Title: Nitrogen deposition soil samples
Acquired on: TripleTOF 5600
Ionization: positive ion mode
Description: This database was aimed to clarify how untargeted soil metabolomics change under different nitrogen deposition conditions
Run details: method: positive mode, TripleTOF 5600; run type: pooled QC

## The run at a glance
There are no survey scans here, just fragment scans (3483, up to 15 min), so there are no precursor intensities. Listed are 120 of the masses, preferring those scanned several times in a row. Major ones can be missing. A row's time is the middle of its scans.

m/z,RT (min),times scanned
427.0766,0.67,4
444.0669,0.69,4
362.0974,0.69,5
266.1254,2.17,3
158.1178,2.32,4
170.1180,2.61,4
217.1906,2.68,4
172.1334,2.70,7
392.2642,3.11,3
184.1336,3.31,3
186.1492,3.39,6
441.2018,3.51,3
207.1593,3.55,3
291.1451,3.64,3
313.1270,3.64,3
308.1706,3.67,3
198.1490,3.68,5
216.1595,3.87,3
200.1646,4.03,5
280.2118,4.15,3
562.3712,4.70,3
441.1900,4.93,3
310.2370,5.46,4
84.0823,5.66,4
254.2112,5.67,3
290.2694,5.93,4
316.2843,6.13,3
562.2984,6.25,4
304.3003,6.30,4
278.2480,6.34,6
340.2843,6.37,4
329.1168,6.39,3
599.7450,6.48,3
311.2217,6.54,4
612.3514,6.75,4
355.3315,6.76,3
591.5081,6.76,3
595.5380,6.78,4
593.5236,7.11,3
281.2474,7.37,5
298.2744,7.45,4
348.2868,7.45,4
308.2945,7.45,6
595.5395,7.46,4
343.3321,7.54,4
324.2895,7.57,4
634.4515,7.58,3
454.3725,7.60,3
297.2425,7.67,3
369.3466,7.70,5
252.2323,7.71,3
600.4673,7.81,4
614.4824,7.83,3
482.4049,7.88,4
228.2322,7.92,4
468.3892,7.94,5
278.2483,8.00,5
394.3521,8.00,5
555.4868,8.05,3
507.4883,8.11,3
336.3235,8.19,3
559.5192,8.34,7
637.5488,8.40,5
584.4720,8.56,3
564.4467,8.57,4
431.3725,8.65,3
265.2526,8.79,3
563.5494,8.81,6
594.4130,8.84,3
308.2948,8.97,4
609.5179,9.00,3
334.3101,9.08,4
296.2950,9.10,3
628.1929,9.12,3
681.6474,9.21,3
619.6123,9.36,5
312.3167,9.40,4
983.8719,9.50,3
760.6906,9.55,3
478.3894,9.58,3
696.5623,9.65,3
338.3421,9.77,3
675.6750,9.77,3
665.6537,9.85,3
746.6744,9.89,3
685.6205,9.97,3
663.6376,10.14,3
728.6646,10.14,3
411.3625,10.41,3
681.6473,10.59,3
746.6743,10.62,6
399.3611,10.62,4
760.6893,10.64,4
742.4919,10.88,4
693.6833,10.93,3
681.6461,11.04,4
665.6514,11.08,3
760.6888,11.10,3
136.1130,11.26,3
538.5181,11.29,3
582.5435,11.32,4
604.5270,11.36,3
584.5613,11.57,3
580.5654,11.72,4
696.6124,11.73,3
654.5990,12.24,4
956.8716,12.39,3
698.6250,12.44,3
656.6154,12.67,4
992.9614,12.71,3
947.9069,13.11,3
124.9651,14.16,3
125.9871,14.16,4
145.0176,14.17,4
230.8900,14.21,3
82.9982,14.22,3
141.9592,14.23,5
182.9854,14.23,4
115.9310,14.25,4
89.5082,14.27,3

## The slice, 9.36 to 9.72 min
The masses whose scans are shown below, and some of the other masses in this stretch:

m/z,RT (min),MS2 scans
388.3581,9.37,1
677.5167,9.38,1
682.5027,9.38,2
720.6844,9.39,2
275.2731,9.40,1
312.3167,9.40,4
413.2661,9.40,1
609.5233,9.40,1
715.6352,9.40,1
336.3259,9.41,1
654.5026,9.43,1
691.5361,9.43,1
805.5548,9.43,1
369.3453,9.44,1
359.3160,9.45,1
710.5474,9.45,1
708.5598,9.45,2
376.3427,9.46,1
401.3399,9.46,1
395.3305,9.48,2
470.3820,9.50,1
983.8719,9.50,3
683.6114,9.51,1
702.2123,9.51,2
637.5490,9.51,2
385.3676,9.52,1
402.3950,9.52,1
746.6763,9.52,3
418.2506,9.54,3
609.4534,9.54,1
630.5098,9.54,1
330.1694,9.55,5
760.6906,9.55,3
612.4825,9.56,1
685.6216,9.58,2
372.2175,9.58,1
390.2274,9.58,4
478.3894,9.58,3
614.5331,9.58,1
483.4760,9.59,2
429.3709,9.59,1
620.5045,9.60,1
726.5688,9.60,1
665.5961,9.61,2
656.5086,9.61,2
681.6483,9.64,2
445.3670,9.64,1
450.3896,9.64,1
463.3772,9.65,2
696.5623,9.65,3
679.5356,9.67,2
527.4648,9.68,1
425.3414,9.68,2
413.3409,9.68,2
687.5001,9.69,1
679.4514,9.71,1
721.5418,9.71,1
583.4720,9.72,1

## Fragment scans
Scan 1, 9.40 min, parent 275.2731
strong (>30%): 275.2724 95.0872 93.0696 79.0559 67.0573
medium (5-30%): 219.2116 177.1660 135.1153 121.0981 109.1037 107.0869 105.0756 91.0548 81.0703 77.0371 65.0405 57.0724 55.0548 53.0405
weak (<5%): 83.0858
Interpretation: Ion formula C20H35+; adduct and structure open. Estimated probability 0.99.
Peak assignments:
  53.0405 C4H5+
  55.0548 C4H7+
  65.0405 C5H5+
  77.0371 C6H5+ (C14H30 lost)
  79.0559 C6H7+ (C14H28 lost)
  81.0703 C6H9+ (C14H26 lost)
  91.0548 C7H7+ (C13H28 lost)
  93.0696 C7H9+ (C13H26 lost)
  95.0872 C7H11+ (C13H24 lost)
  107.0869 C8H11+ (C12H24 lost)
  177.1660 C13H21+ (C7H14 lost)
  219.2116 C16H27+ (C4H8 lost)
  275.2724 C20H35+ precursor

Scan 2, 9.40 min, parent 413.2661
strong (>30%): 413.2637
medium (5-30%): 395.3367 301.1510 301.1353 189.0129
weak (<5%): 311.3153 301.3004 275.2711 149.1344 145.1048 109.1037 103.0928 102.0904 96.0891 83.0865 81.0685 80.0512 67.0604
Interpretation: Tentative composition C24H38NaO4+.

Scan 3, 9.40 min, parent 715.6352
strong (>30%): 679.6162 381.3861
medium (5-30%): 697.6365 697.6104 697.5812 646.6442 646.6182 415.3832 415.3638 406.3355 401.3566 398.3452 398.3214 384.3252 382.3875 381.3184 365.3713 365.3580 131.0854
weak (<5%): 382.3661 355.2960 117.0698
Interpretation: Neutral losses: 2 H2O to 679.6162. Formula candidates: C45H83N2O4+ 0.26.

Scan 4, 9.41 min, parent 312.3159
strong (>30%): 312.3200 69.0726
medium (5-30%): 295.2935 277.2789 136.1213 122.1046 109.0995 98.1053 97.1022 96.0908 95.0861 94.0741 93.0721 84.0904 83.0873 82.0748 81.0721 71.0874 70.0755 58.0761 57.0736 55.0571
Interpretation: Neutral losses: H2O + NH3 to 277.2789. Low-mass fragments fit 97.1022 C7H13+, 83.0873 C6H11+, 71.0874 C5H11+.

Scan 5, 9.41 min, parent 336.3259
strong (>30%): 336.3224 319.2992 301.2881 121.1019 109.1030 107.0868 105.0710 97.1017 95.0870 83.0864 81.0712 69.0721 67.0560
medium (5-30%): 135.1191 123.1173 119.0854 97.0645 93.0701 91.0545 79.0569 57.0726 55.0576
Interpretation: Ion formula C22H42NO+; adduct and structure open. Estimated probability 0.99.
Peak assignments:
  67.0560 C5H7+
  81.0712 C6H9+
  83.0864 C6H11+
  91.0545 C7H7+
  93.0701 C7H9+
  95.0870 C7H11+
  97.0645 C6H9O+
  97.1017 C7H13+
  105.0710 C8H9+
  107.0868 C8H11+
  109.1030 C8H13+
  119.0854 C9H11+
  121.1019 C9H13+
  123.1173 C9H15+
  135.1191 C10H15+
  301.2881 C22H37+ (H2O + NH3 lost)
  319.2992 C22H39O+ (NH3 lost)

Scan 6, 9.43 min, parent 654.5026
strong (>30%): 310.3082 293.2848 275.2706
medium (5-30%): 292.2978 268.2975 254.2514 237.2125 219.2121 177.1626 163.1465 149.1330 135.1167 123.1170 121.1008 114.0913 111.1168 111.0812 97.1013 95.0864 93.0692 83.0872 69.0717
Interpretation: Low-mass fragments fit 111.1168 C8H15+, 97.1013 C7H13+, 95.0864 C7H11+, 83.0872 C6H11+, 69.0717 C5H9+.

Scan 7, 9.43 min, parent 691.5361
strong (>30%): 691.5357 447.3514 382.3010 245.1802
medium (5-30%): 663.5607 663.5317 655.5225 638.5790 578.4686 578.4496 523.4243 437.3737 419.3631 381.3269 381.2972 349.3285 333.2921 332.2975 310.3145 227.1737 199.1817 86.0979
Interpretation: Neutral losses: 2 H2O to 655.5225. Low-mass fragments fit 86.0979 C5H12N+. Commonly read as 86.0979 (leucine or isoleucine immonium), though other structures fit.

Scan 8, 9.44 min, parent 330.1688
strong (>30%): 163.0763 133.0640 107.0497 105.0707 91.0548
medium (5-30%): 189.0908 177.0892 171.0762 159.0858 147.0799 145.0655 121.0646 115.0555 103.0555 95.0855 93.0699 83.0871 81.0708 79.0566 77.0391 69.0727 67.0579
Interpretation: [M+NH4]+ of C19H20O4. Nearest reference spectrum 2,2`-{Methylenebis[(4,1-phenylene)oxymethylene]}bis(oxirane), O(CC1CO1)c1ccc(Cc2ccc(OCC3CO3)cc2)cc1; the fit is partial, so an isomer is as likely.
Peak assignments:
  77.0391 C6H5+
  81.0708 C6H9+
  91.0548 C7H7+
  93.0699 C7H9+
  103.0555 C8H7+
  107.0497 C7H7O+
  115.0555 C9H7+
  121.0646 C8H9O+
  133.0640 C9H9O+ (C10H15NO3 lost)
  145.0655 C10H9O+ (C9H15NO3 lost)
  147.0799 C10H11O+ (C9H13NO3 lost)
  163.0763 C10H11O2+ (C9H13NO2 lost)
  189.0908 C12H13O2+ (C7H11NO2 lost)

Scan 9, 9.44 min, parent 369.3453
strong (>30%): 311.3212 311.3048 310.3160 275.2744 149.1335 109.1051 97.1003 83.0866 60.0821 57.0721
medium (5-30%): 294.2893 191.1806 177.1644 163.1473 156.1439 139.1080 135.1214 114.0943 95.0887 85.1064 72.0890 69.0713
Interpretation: Tentative composition C22H45N2O2+. Estimated probability 0.57.
Peak assignments:
  60.0821 C3H10N+
  69.0713 C5H9+
  83.0866 C6H11+
  97.1003 C7H13+
  149.1335 C11H17+
  163.1473 C12H19+
  177.1644 C13H21+
  191.1806 C14H23+
  275.2744 C20H35+
  311.3048 C19H39N2O+ (C3H6O lost)

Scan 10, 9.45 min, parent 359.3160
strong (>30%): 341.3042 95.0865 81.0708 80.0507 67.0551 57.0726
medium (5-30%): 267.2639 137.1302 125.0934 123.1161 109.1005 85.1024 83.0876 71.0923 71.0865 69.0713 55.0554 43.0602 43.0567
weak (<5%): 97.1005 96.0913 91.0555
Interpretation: Likely the lipid MG 18:0 (C21H42O4, [M+H]+). Estimated probability 0.73.
Peak assignments:
  55.0554 C4H7+
  67.0551 C5H7+
  69.0713 C5H9+
  71.0865 C5H11+
  81.0708 C6H9+
  83.0876 C6H11+
  85.1024 C6H13+
  91.0555 C7H7+
  95.0865 C7H11+
  97.1005 C7H13+
  109.1005 C8H13+
  123.1161 C9H15+
  341.3042 C21H41O3+ (H2O lost)

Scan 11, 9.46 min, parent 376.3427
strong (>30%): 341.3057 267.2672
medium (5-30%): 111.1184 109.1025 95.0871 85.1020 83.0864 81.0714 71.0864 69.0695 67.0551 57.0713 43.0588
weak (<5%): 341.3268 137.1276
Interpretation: Elutes with scan 10, and together they fit one molecule, C21H42O4, as [M+H]+ there and [M+NH4]+ here. Tentative: MG 18:0 (C21H42O4, [M+NH4]+).
Peak assignments:
  71.0864 C5H11+
  81.0714 C6H9+
  83.0864 C6H11+
  85.1020 C6H13+
  95.0871 C7H11+
  109.1025 C8H13+
  111.1184 C8H15+
  267.2672 C18H35O+
  341.3057 C21H41O3+ (H2O + NH3 lost)

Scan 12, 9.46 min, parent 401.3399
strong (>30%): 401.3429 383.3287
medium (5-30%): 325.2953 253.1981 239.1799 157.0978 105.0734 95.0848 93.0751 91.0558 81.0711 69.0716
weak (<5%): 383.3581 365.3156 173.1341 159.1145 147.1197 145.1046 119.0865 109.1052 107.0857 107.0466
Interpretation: Ion formula C27H45O2+; adduct and structure open. Estimated probability 0.99.
Candidates for C27H44O2 [M+H]+, with the chance of each:
  alfacalcidol, C=C1C(=CC=C2CCCC3(C)C2CCC3C(C)CCCC(C)C)CC(O)CC1O, p=0.47
  cholesta-5,7-dien-3beta,25-diol, CC(CCCC(C)(C)O)C1CCC2C3=CC=C4CC(O)CCC4(C)C3CCC21C, p=0.04
  7-Oxocholesterol, CC(C)CCCC(C)C1CCC2C3C(=O)C=C4CC(O)CCC4(C)C3CCC12C, p=0.04
  not listed, p=0.45
Peak assignments:
  69.0716 C5H9+
  81.0711 C6H9+
  91.0558 C7H7+
  95.0848 C7H11+
  107.0857 C8H11+
  119.0865 C9H11+
  173.1341 C13H17+
  383.3287 C27H43O+ (H2O lost)
  401.3429 C27H45O2+ precursor

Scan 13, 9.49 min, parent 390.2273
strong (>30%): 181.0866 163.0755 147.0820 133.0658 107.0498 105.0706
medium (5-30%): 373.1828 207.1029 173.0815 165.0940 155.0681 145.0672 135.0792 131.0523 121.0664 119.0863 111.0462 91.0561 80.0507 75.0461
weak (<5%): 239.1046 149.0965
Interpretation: Ion formula C22H32NO5+; adduct and structure open. Estimated probability 0.99.
Peak assignments:
  75.0461 C3H7O2+
  91.0561 C7H7+
  105.0706 C8H9+
  107.0498 C7H7O+
  111.0462 C6H7O2+
  119.0863 C9H11+
  121.0664 C8H9O+
  133.0658 C9H9O+
  135.0792 C9H11O+
  147.0820 C10H11O+
  149.0965 C10H13O+
  163.0755 C10H11O2+
  173.0815 C8H13O4+
  181.0866 C10H13O3+
  207.1029 C12H15O3+ (C10H17NO2 lost)

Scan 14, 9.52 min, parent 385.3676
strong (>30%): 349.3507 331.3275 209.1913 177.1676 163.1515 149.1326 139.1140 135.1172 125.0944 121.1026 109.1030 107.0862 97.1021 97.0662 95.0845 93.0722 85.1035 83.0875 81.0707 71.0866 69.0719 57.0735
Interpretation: C24H49O3+; most likely C24H48O3 as [M+H]+. No structure assigned. Estimated probability 0.96.
Peak assignments:
  69.0719 C5H9+
  71.0866 C5H11+
  81.0707 C6H9+
  83.0875 C6H11+
  95.0845 C7H11+
  97.0662 C6H9O+
  97.1021 C7H13+
  107.0862 C8H11+
  109.1030 C8H13+
  121.1026 C9H13+
  135.1172 C10H15+
  139.1140 C9H15O+
  149.1326 C11H17+
  209.1913 C14H25O+
  349.3507 C24H45O+ (2 H2O lost)

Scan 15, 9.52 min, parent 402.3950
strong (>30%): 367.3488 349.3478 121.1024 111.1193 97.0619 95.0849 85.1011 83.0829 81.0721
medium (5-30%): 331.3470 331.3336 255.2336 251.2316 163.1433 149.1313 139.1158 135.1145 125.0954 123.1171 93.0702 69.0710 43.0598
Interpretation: Ion formula C24H52NO3+; adduct and structure open. Another ion of the same compound would help confirm this. Estimated probability 0.98.
Peak assignments:
  69.0710 C5H9+
  85.1011 C6H13+
  93.0702 C7H9+
  95.0849 C7H11+
  121.1024 C9H13+
  123.1171 C9H15+
  125.0954 C8H13O+
  149.1313 C11H17+
  331.3336 C24H43+
  349.3478 C24H45O+ (2 H2O + NH3 lost)

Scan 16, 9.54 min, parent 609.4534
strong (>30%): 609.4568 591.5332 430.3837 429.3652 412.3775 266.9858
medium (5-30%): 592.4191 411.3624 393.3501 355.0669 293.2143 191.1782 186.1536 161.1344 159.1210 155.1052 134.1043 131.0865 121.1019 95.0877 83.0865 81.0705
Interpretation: Tentative composition C35H62NO7+. What was isolated is the M+1 isotope of that ion. Estimated probability 0.52.

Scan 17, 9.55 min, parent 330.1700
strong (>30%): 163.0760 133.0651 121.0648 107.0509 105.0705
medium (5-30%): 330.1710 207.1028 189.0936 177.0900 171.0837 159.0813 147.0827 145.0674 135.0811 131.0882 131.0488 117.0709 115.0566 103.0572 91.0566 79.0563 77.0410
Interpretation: [M+NH4]+ of C19H20O4. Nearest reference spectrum 2,2`-{Methylenebis[(4,1-phenylene)oxymethylene]}bis(oxirane), c1cc(OCC2CO2)ccc1Cc1ccc(OCC2CO2)cc1; the fit is partial, so an isomer is as likely.
Peak assignments:
  79.0563 C6H7+
  107.0509 C7H7O+
  117.0709 C9H9+
  121.0648 C8H9O+
  133.0651 C9H9O+ (C10H15NO3 lost)
  147.0827 C10H11O+ (C9H13NO3 lost)
  159.0813 C11H11O+ (C8H13NO3 lost)
  163.0760 C10H11O2+ (C9H13NO2 lost)
  189.0936 C12H13O2+ (C7H11NO2 lost)
  330.1710 C19H24NO4+ precursor

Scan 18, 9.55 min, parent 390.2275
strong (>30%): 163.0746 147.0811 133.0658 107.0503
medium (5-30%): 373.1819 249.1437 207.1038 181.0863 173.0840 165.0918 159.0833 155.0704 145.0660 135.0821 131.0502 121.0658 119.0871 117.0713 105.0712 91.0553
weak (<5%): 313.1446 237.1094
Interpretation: Ion formula C22H32NO5+; adduct and structure open. Estimated probability 0.99.
Peak assignments:
  91.0553 C7H7+
  105.0712 C8H9+
  107.0503 C7H7O+
  117.0713 C9H9+
  119.0871 C9H11+
  121.0658 C8H9O+
  131.0502 C9H7O+
  133.0658 C9H9O+
  135.0821 C9H11O+
  145.0660 C10H9O+
  147.0811 C10H11O+
  155.0704 C8H11O3+
  163.0746 C10H11O2+
  165.0918 C10H13O2+
  181.0863 C10H13O3+
  207.1038 C12H15O3+ (C10H17NO2 lost)
  313.1446 C19H21O4+

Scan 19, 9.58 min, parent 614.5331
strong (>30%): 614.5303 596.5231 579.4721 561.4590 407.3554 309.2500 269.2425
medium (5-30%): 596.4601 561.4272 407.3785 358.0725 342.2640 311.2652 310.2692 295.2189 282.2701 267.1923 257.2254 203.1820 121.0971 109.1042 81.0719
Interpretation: Neutral losses: H2O to 596.5231. Low-mass fragments fit 81.0719 C6H9+.

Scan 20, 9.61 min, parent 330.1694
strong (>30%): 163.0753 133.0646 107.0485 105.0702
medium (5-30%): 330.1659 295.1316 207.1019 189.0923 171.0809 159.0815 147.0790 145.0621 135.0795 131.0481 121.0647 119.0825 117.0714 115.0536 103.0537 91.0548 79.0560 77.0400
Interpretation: [M+NH4]+ of C19H20O4. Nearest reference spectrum 2,2`-{Methylenebis[(4,1-phenylene)oxymethylene]}bis(oxirane), c1cc(OCC2CO2)ccc1Cc1ccc(OCC2CO2)cc1; the fit is partial, so an isomer is as likely.
Peak assignments:
  77.0400 C6H5+
  79.0560 C6H7+
  91.0548 C7H7+
  103.0537 C8H7+
  107.0485 C7H7O+
  115.0536 C9H7+
  117.0714 C9H9+
  121.0647 C8H9O+
  133.0646 C9H9O+ (C10H15NO3 lost)
  147.0790 C10H11O+ (C9H13NO3 lost)
  159.0815 C11H11O+ (C8H13NO3 lost)
  163.0753 C10H11O2+ (C9H13NO2 lost)
  171.0809 C12H11O+ (C7H13NO3 lost)
  189.0923 C12H13O2+ (C7H11NO2 lost)

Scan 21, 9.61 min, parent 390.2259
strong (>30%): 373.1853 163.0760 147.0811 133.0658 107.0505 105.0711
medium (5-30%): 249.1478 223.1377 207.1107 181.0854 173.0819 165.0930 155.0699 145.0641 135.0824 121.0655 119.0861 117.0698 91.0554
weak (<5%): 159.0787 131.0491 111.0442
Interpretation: Ion formula C22H32NO5+; adduct and structure open. Estimated probability 0.99.
Peak assignments:
  91.0554 C7H7+
  105.0711 C8H9+
  107.0505 C7H7O+
  111.0442 C6H7O2+
  117.0698 C9H9+
  119.0861 C9H11+
  121.0655 C8H9O+
  131.0491 C9H7O+
  133.0658 C9H9O+
  135.0824 C9H11O+
  145.0641 C10H9O+
  147.0811 C10H11O+
  155.0699 C8H11O3+
  163.0760 C10H11O2+
  165.0930 C10H13O2+
  173.0819 C8H13O4+
  181.0854 C10H13O3+
  249.1478 C15H21O3+ (C7H11NO2 lost)

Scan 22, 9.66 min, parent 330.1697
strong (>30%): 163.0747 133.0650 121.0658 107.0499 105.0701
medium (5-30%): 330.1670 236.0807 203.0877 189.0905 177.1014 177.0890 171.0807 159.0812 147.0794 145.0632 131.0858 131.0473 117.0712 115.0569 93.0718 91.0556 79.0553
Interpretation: C19H20O4, [M+NH4]+: 2,2`-{Methylenebis[(4,1-phenylene)oxymethylene]}bis(oxirane) or an isomer (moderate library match). c1cc(OCC2CO2)ccc1Cc1ccc(OCC2CO2)cc1.
Peak assignments:
  79.0553 C6H7+
  91.0556 C7H7+
  93.0718 C7H9+
  107.0499 C7H7O+
  117.0712 C9H9+
  121.0658 C8H9O+
  133.0650 C9H9O+ (C10H15NO3 lost)
  147.0794 C10H11O+ (C9H13NO3 lost)
  159.0812 C11H11O+ (C8H13NO3 lost)
  163.0747 C10H11O2+ (C9H13NO2 lost)
  171.0807 C12H11O+ (C7H13NO3 lost)
  189.0905 C12H13O2+ (C7H11NO2 lost)
  330.1670 C19H24NO4+ precursor

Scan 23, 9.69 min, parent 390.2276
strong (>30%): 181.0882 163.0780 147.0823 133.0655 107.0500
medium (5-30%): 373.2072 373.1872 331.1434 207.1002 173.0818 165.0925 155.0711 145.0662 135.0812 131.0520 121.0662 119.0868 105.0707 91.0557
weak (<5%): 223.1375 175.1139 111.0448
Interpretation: Ion formula C22H32NO5+; adduct and structure open. Estimated probability 0.99.
Peak assignments:
  91.0557 C7H7+
  105.0707 C8H9+
  107.0500 C7H7O+
  111.0448 C6H7O2+
  119.0868 C9H11+
  121.0662 C8H9O+
  133.0655 C9H9O+
  135.0812 C9H11O+
  145.0662 C10H9O+
  147.0823 C10H11O+
  155.0711 C8H11O3+
  165.0925 C10H13O2+
  173.0818 C8H13O4+
  175.1139 C12H15O+
  181.0882 C10H13O3+
  207.1002 C12H15O3+ (C10H17NO2 lost)

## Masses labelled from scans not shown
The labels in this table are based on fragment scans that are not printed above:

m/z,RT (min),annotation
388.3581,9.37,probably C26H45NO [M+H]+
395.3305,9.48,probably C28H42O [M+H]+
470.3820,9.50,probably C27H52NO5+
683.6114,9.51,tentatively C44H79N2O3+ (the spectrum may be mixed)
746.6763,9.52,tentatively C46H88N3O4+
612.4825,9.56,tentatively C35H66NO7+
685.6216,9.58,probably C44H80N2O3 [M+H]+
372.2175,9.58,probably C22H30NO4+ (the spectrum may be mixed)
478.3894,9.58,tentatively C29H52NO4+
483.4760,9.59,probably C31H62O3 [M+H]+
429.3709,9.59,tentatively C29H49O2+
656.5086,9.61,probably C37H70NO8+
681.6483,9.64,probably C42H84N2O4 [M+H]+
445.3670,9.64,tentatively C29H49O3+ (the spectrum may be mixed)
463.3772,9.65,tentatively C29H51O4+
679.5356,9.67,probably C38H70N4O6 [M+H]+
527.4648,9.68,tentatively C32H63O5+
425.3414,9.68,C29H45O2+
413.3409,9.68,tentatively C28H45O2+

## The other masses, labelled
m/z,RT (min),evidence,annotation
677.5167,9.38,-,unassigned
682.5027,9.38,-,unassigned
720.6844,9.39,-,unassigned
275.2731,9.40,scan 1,C20H35+
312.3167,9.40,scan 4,unassigned
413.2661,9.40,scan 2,tentatively C24H38NaO4+
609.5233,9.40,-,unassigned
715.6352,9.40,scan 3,unassigned
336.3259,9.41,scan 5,C22H42NO+
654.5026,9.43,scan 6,unassigned
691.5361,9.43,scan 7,unassigned
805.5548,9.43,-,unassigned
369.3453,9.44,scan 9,tentatively C22H45N2O2+
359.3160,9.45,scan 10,"likely MG 18:0, C21H42O4 [M+H]+"
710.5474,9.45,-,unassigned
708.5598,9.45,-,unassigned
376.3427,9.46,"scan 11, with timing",probably [M+NH4]+ of the molecule that gives 359.3160 (likely MG 18:0)
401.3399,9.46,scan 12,C27H45O2+
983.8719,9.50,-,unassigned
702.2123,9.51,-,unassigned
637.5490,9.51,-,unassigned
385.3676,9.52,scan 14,probably C24H48O3 [M+H]+
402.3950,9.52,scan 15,probably C24H52NO3+
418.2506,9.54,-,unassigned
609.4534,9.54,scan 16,perhaps an isotope peak of C35H62NO7+
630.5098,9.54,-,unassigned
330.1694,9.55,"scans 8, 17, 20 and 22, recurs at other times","tentatively 2,2`-{Methylenebis[(4,1-phenylene)oxymethylene]}bis(oxirane) or an isomer, C19H20O4 [M+NH4]+, usually a lab contaminant (perhaps background, or a peak's tail)"
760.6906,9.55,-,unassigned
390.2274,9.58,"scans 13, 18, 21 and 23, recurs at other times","C22H32NO5+ (perhaps background, or a peak's tail)"
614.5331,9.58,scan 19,unassigned
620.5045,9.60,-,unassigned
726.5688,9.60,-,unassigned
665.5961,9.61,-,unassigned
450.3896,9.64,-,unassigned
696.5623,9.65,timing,probably [M+NH4]+ of the molecule that gives 679.5356 (C38H70N4O6)
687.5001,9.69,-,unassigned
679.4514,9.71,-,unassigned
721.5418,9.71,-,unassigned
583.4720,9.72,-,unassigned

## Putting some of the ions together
- At 9.45 min, 2 masses probably come from one molecule, likely MG 18:0 (C21H42O4): 359.3160 [M+H]+ and 376.3427 [M+NH4]+.
- At 9.67 min, 2 masses probably come from one molecule, C38H70N4O6: 679.5356 [M+H]+ and 696.5623 [M+NH4]+.